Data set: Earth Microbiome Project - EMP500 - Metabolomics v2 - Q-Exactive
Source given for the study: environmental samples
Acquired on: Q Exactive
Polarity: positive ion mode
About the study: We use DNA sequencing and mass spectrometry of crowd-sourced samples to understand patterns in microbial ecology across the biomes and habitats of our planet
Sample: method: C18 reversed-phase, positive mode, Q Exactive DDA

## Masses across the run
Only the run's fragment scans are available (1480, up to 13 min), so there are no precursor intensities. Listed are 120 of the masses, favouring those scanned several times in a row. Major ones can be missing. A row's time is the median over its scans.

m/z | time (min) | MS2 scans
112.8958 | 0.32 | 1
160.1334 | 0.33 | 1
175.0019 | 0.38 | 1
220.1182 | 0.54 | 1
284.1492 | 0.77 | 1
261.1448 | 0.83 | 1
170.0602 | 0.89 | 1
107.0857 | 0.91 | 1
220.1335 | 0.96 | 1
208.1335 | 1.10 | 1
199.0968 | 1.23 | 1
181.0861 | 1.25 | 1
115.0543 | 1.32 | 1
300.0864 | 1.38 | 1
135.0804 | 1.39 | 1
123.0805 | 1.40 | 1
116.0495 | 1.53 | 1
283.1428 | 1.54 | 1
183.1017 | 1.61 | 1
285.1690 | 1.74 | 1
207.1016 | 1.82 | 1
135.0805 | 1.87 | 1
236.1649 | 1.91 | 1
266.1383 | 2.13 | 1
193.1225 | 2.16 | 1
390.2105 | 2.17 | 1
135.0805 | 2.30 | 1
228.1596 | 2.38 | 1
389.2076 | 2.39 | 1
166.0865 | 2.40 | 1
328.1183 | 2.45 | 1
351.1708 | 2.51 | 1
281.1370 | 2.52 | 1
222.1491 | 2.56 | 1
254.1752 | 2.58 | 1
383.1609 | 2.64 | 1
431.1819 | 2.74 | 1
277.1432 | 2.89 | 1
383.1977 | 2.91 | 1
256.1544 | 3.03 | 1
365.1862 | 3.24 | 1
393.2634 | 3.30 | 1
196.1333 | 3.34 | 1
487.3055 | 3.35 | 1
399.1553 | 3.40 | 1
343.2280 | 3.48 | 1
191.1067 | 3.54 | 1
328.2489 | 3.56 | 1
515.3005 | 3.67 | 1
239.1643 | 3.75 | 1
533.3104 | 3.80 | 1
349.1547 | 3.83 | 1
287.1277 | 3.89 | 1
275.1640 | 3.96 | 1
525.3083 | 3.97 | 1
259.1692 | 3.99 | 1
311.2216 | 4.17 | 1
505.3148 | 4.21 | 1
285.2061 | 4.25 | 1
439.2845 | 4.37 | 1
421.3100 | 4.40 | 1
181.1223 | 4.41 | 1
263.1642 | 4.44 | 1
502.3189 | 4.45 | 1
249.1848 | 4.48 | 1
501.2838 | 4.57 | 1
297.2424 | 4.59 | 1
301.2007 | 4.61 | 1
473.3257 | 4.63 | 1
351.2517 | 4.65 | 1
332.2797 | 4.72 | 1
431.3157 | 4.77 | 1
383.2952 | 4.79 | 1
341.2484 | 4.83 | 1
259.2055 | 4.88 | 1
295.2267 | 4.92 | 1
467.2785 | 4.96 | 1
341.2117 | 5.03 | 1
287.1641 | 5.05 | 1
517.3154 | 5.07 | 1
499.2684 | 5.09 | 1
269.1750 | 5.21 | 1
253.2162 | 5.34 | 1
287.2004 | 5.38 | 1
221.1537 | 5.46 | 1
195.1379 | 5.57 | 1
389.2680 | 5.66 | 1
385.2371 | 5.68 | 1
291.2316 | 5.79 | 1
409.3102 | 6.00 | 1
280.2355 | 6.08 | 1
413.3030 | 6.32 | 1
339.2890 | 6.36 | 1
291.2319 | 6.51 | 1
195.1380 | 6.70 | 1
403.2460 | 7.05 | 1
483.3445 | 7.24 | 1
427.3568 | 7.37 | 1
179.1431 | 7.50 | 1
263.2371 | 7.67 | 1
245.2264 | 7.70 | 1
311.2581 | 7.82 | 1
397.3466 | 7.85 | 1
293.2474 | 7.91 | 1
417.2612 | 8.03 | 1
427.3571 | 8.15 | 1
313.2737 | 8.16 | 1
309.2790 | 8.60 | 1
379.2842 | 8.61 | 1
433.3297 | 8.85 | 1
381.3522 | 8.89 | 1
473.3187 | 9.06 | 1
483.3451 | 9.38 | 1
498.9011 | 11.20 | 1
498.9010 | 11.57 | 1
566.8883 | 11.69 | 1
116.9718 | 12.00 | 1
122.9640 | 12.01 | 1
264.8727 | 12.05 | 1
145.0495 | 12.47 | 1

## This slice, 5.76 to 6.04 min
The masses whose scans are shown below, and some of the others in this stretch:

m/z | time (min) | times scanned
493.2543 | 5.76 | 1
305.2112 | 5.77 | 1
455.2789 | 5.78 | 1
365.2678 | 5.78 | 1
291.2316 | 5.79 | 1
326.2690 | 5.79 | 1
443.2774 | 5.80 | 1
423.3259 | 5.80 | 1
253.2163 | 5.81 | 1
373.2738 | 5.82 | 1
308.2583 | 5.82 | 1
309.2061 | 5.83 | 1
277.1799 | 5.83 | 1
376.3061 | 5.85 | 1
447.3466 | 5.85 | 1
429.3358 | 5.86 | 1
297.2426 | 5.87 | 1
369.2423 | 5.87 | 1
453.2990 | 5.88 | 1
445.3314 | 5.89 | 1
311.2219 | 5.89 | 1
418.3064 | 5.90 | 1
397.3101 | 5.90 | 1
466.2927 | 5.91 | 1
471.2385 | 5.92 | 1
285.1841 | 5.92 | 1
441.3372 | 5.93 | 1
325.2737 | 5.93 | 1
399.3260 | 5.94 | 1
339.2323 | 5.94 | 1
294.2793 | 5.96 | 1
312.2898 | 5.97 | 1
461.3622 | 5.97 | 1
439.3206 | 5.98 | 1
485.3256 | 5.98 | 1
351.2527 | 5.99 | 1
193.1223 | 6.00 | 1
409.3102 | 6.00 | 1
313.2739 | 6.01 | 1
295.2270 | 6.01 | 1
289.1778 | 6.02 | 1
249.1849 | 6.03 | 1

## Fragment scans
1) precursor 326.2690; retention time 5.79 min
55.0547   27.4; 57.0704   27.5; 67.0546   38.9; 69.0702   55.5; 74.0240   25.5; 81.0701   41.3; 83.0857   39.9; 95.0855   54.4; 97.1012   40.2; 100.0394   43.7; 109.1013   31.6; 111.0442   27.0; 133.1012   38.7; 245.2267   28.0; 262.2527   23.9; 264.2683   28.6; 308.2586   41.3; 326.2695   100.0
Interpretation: The ion is C19H36NO3+.

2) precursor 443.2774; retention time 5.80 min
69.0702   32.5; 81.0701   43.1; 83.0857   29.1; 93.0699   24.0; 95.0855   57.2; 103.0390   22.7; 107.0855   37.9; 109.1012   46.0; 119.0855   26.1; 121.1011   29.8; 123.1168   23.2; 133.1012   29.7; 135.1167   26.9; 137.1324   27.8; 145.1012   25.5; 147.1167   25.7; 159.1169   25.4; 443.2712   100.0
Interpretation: Tentative formulas, best first: C20H44O8P+, score 0.09. Small ions: 109.1012 C8H13+, 107.0855 C8H11+, 95.0855 C7H11+, 81.0701 C6H9+, 69.0702 C5H9+.

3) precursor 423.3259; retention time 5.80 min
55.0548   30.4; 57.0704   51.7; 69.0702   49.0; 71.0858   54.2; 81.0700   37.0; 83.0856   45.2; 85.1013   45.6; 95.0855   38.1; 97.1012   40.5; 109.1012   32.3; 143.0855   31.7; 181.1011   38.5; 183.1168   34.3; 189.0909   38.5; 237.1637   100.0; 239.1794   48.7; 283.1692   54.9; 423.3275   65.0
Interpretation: Assigned product ions: 283.1692 C19H23O2+, 237.1637 C18H21+, 71.0858 C5H11+, 57.0704 C4H9+. C29H43O2+; most likely C29H46O4 as [M+H-2H2O]+. No structure assigned.

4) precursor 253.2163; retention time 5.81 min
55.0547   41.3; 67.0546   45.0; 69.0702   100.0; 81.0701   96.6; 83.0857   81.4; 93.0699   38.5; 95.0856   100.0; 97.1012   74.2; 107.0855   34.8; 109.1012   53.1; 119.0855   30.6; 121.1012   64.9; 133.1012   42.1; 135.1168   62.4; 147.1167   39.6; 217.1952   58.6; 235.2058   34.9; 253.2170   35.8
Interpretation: The ion is C16H29O2+. Class: Fatty Acyls.

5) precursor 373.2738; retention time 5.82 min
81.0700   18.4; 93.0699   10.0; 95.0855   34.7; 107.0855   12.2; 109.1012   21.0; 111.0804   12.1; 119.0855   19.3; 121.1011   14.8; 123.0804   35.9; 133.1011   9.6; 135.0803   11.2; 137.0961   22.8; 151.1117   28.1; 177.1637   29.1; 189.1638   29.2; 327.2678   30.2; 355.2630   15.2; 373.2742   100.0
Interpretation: Level 3: related to the [M+H]+ ion of Ursolic acid, CC1CCC2(C(=O)O)CCC3(C)C(=CCC4C5(C)CCC(O)C(C)(C)C5CCC43C)C2C1C, with -C6H12 (-84.0939 Da). 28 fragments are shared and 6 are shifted. Formula C24H36O3, [M+H]+. Treat the relationship as a lead only.

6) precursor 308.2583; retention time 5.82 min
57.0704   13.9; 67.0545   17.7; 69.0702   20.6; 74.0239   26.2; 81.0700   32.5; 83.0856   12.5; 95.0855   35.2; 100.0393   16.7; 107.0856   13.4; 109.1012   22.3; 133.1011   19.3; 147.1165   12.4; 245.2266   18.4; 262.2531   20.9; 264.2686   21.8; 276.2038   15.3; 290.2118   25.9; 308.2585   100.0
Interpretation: Peaks explained: 95.0855 C7H11+, 81.0700 C6H9+. The ion is C19H34NO2+.

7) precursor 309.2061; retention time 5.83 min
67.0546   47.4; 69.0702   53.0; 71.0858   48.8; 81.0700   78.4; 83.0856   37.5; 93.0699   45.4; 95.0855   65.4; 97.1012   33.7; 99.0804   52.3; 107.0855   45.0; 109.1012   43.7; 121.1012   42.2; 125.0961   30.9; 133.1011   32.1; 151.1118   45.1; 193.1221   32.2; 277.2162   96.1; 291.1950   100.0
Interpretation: Fragments: 291.1950 C18H27O3+, 95.0855 C7H11+, 81.0700 C6H9+. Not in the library, but it fragments like FA 18:3;O offset by +13.9793 = +O -H2. 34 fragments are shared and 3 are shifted. Ion C18H29O4+, neutral C18H28O4. Most simply CH2 oxidized to a carbonyl, position undetermined. The scaffold is a hypothesis.

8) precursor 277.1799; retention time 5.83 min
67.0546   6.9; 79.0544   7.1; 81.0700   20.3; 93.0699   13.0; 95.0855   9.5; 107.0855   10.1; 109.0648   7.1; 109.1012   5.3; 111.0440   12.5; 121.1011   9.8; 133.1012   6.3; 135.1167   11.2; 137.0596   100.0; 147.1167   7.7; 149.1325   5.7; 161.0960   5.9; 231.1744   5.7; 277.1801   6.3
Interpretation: The ion is C17H25O3+.

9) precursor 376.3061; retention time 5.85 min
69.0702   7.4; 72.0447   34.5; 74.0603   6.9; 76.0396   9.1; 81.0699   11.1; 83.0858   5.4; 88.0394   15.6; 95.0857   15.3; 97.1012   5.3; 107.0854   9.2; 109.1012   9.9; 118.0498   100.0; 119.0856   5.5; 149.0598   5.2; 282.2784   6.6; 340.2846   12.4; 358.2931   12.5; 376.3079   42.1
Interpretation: The ion is C20H42NO5+.

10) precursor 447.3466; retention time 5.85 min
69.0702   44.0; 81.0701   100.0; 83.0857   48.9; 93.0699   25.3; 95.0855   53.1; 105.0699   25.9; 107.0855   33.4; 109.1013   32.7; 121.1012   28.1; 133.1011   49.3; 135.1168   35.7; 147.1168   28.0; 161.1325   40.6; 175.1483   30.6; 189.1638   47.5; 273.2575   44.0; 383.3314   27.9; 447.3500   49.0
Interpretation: Peaks explained: 95.0855 C7H11+, 81.0701 C6H9+. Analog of Panaxatriol (CC1(C)CCCC(C)(C2CCC3(C)C2C(O)CC2C4(C)CCC(O)C(C)(C)C4C(O)CC23C)O1); mass difference -30.0470, -C2H6. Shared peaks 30, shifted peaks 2. That gives C28H46O4 ([M+H]+). Treat the relationship as a lead only.

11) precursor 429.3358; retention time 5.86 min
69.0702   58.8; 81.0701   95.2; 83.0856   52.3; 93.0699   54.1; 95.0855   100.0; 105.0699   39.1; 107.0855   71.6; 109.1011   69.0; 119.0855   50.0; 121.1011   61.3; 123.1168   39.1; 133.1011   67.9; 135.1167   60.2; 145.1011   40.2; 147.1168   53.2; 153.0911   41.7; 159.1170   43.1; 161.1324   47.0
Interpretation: Comes out with scan 10, and together they fit one molecule, C28H46O4, as [M+H]+ there and [M+H-H2O]+ here. The ion is then C28H45O3+.
Chance of each structure for C28H44O3 [M+H]+:
- CC(C)C1=C2C3CCC4C(C)(CCC5C(C)C(O)CCC54C)C3CCC2(CO)CC1=O (20%)
- none of these (80%)

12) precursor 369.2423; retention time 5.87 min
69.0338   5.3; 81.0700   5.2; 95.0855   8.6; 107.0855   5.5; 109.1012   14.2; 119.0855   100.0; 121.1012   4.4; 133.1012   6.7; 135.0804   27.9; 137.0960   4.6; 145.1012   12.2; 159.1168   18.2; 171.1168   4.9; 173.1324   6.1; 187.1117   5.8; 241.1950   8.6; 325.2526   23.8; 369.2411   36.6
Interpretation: The ion is C24H33O3+.

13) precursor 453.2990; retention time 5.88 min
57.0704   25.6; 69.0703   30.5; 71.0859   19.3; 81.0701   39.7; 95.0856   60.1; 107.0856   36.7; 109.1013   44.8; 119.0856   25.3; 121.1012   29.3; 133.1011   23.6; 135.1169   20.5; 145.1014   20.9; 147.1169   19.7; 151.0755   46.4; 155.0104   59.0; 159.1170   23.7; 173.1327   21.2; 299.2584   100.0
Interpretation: Best ion formula, uncertain: C27H42NaO4+. This ion alone may not settle the call.

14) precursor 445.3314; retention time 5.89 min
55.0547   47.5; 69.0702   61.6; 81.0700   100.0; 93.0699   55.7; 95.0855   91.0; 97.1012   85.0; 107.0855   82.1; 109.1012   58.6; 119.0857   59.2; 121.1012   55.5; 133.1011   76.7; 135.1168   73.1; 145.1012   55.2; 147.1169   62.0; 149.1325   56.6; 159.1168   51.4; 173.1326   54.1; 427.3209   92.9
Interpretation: Assigned product ions: 427.3209 C28H43O3+, 107.0855 C8H11+, 97.1012 C7H13+, 95.0855 C7H11+, 81.0700 C6H9+, 69.0702 C5H9+. The ion is C28H45O4+.

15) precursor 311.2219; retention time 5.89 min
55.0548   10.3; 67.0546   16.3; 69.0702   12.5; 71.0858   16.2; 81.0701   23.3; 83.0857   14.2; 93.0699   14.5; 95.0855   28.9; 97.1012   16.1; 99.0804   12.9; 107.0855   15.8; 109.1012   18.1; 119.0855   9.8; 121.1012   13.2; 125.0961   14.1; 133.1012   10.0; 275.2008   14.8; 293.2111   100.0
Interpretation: The ion is C18H31O4+.

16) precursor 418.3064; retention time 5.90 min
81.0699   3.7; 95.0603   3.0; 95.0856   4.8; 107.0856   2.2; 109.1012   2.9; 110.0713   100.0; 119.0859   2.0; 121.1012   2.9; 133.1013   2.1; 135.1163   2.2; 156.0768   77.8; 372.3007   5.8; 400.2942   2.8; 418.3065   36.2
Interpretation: C24H40N3O3+; most likely C24H39N3O3 as [M+H]+. No structure assigned.

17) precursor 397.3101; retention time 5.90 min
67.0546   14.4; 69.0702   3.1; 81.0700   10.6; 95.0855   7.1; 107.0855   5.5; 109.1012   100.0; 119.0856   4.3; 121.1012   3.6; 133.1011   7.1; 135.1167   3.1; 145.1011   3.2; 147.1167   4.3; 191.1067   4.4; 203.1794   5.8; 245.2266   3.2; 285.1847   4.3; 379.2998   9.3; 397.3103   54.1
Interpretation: Peaks explained: 109.1012 C8H13+, 81.0700 C6H9+, 67.0546 C5H7+. The ion is C27H41O2+. Class: Steroids and steroid derivatives.

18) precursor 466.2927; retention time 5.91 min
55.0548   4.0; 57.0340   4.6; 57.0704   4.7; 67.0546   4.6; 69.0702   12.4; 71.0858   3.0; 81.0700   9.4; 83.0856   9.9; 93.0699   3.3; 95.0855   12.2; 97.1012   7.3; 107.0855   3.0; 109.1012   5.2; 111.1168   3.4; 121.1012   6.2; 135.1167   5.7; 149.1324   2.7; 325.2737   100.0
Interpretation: Fragments are those of a lysophosphatidylethanolamine. Mass fits LPE 17:1, C22H44NO7P, as [M+H]+.

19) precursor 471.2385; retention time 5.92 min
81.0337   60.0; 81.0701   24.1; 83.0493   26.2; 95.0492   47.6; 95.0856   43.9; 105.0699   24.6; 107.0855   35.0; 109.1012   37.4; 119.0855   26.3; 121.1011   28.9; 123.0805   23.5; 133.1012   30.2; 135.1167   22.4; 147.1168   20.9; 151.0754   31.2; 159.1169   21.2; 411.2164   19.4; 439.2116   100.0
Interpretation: Assigned product ions: 439.2116 C26H31O6+, 95.0492 C6H7O+, 81.0337 C5H5O+. C27H35O7+; most likely C27H34O7 as [M+H]+. No structure assigned.

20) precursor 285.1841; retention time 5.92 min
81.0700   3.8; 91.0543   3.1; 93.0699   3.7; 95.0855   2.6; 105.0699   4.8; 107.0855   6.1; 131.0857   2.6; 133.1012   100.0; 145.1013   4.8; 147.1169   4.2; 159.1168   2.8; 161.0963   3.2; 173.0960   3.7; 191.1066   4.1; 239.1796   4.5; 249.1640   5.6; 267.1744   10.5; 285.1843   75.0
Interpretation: Fragments: 267.1744 C19H23O+, 107.0855 C8H11+. The ion is C19H25O2+.

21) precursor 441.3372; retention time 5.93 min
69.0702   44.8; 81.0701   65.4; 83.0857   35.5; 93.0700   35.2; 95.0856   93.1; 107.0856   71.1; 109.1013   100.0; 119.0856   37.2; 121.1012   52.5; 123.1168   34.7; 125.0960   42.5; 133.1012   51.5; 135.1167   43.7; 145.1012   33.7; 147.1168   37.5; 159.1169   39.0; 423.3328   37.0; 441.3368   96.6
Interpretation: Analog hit: enoxolone | CC1(C(=O)O)CCC2(C)CCC3(C)C(=CC(=O)C4C5(C)CCC(O)C(C)(C)C5CCC43C)C2C1 | [M+H-H2O]+ | delta -12.0000 | -C. (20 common, 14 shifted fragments) That gives C29H45O3+. Treat the relationship as a lead only.

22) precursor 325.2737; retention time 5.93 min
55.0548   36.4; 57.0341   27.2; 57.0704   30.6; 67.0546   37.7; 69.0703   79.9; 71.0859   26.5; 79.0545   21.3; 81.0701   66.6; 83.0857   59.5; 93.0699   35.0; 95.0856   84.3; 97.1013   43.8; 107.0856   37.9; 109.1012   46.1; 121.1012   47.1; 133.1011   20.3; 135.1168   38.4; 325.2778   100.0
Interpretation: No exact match. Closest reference: FA 18:1;O2 ([M+H-H2O]+ 297.2424), shifted by +28.0313 (+C2H4). 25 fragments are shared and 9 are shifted. Ion formula C20H37O3+. Likely change: C2H4 more (chain two carbons longer, or two methyls). Treat the relationship as a lead only.

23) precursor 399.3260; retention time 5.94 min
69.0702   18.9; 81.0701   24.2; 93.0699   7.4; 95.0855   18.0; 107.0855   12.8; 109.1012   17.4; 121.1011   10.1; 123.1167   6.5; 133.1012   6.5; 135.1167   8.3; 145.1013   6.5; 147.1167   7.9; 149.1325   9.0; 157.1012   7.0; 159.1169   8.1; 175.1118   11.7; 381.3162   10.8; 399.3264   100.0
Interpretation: The ion is C27H43O2+.

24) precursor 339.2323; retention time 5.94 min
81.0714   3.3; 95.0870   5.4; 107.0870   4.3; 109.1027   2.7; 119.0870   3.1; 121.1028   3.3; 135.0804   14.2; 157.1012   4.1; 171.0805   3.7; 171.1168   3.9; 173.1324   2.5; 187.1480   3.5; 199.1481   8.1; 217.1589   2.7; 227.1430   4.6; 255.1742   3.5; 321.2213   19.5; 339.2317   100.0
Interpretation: Best ion formula, uncertain: C23H31O2+.
Chance of each structure:
- C=C(C)C=C1CC2(C)C(=CCC3C4CCC(=O)C4(C)CCC32)CC1=O as [M+H]+ (7%)
- Rostafuroxin, CC12CCC(O)CC1CCC1C2CCC2(C)C(O)(c3ccoc3)CCC12O as [M+H-2H2O]+ (7%)
- C=CC(=C)C1C(=O)C(=O)C2C3CC=C4CCCCC4(C)C3CCC12C as [M+H]+ (5%)
- none of these (81%)

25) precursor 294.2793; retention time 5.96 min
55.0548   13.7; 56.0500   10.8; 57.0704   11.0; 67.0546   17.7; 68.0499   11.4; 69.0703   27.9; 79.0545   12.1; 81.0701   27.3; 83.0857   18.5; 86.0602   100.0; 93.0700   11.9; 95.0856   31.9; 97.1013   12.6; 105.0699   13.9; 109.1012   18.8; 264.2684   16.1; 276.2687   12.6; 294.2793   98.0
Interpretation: Assigned product ions: 95.0856 C7H11+, 86.0602 C4H8NO+. The ion is C19H36NO+.

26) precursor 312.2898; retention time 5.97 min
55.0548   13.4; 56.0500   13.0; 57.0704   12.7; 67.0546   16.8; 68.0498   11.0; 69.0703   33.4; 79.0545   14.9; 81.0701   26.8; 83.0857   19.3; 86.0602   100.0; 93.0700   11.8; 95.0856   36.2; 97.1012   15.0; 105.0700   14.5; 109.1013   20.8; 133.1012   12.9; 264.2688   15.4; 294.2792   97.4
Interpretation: Tentatively the lipid SPB 19:2;O2 (C19H37NO2, [M+H]+).

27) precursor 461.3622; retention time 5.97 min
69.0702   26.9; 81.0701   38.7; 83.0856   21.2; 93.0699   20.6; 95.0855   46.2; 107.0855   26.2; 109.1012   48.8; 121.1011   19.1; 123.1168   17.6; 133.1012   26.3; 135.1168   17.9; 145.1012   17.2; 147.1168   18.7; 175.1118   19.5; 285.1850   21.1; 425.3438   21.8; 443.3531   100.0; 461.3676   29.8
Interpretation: Assigned product ions: 443.3531 C29H47O3+, 109.1012 C8H13+, 107.0855 C8H11+, 95.0855 C7H11+, 81.0701 C6H9+, 69.0702 C5H9+. Level 3: related to the [M+H-H2O]+ ion of Panaxatriol, CC1(C)CCCC(C)(C2CCC3(C)C2C(O)CC2C4(C)CCC(O)C(C)(C)C4C(O)CC23C)O1, with +O -CH2 (+1.9793 Da). (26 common, 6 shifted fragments) Ion formula C29H49O4+. The scaffold is a hypothesis.

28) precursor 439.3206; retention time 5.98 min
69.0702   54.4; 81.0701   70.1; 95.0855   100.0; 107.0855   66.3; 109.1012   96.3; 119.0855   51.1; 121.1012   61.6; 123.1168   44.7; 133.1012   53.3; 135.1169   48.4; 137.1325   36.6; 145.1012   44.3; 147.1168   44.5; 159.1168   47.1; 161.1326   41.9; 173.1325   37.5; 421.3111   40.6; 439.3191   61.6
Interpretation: Level 3: related to the [M+H]+ ion of a known compound, CC(=CCCC(C)C1CCC2(C)C3=CCC4C(C)(C)C(=O)CCC4(C)C3CCC12C)C(=O)O, with -CH4 (-16.0313 Da). (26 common, 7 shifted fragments) Ion C29H43O3+, neutral C29H42O3. Treat the relationship as a lead only.

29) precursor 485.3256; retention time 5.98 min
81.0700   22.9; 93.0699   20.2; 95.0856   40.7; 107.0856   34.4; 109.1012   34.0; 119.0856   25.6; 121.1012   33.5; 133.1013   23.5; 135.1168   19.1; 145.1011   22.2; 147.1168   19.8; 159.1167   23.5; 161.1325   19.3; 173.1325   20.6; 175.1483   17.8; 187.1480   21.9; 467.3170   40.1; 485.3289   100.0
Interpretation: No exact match. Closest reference: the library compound, CC1(C(=O)O)CCC2(C)CCC3(C)C(=C2C1)CC(=O)C1C2(C)CCC(=O)C(C)(C)C2CCC13C ([M+H]+ 469.3312), shifted by +15.9949 (+O). (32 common, 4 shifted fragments) So [M+H]+ of C30H44O5. Probably an extra oxygen (hydroxylated or oxidized form); the site is not known. The scaffold is a hypothesis.

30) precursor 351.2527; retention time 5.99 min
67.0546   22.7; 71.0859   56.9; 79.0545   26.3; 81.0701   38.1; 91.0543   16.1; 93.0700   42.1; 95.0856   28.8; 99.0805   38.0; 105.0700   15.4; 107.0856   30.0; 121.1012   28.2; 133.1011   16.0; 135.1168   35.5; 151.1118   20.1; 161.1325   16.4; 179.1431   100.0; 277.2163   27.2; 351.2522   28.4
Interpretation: The ion is C21H35O4+.

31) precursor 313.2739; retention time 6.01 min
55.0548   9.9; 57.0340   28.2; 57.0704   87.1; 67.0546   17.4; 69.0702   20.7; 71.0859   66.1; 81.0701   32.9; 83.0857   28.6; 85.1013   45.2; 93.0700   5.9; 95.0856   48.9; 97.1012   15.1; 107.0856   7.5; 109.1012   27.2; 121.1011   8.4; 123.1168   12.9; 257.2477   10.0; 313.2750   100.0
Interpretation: The ion is C19H37O3+.

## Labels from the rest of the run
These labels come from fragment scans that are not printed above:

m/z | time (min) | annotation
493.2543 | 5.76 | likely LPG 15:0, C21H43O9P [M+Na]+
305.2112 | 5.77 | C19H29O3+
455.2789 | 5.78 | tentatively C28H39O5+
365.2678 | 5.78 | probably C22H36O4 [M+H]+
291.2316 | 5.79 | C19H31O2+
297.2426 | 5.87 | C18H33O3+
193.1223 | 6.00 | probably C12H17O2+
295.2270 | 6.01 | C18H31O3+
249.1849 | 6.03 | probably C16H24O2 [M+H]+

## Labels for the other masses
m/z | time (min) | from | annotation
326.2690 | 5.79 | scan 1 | C19H36NO3+
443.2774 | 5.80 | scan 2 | unknown
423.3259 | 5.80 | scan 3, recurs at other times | probably C29H46O4 [M+H-2H2O]+ (perhaps background, or a peak's tail)
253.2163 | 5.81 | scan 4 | C16H29O2+
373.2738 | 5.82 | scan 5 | probably C24H36O3 [M+H]+
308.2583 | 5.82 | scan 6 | C19H34NO2+
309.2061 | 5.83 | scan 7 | C18H29O4+
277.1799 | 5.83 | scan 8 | C17H25O3+
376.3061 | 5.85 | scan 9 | C20H42NO5+
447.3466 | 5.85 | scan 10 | probably C28H46O4 [M+H]+
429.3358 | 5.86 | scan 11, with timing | probably [M+H-H2O]+ of the molecule that gives 447.3466 (C28H46O4)
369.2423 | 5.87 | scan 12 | C24H33O3+
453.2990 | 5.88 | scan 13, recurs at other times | tentatively C27H42NaO4+ (perhaps background, or a peak's tail)
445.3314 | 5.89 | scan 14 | C28H45O4+
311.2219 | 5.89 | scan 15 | C18H31O4+
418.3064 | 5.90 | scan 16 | probably C24H39N3O3 [M+H]+
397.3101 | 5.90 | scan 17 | C27H41O2+
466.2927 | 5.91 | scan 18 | LPE 17:1, C22H44NO7P [M+H]+
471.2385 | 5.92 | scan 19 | probably C27H34O7 [M+H]+
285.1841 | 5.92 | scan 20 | C19H25O2+
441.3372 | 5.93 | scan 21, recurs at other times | C29H45O3+ (perhaps background, or a peak's tail)
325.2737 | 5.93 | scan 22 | C20H37O3+
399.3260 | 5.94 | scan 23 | C27H43O2+
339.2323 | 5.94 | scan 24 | tentatively C23H31O2+
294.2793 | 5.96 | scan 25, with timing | probably [M+H-H2O]+ of the molecule that gives 312.2898 (tentatively SPB 19:2;O2)
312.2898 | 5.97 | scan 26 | tentatively SPB 19:2;O2, C19H37NO2 [M+H]+
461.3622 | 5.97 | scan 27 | C29H49O4+
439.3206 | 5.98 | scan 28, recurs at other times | probably C29H42O3 [M+H]+ (perhaps background, or a peak's tail)
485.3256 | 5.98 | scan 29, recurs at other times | probably C30H44O5 [M+H]+ (perhaps background, or a peak's tail)
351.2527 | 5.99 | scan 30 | C21H35O4+
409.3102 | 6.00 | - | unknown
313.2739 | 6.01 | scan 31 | C19H37O3+
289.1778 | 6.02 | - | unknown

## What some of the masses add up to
- At 5.85 min, 2 masses probably come from one molecule, C28H46O4: 447.3466 [M+H]+ and 429.3358 [M+H-H2O]+.
- At 5.97 min, 2 masses probably come from one molecule, tentatively SPB 19:2;O2 (C19H37NO2): 312.2898 [M+H]+ and 294.2793 [M+H-H2O]+.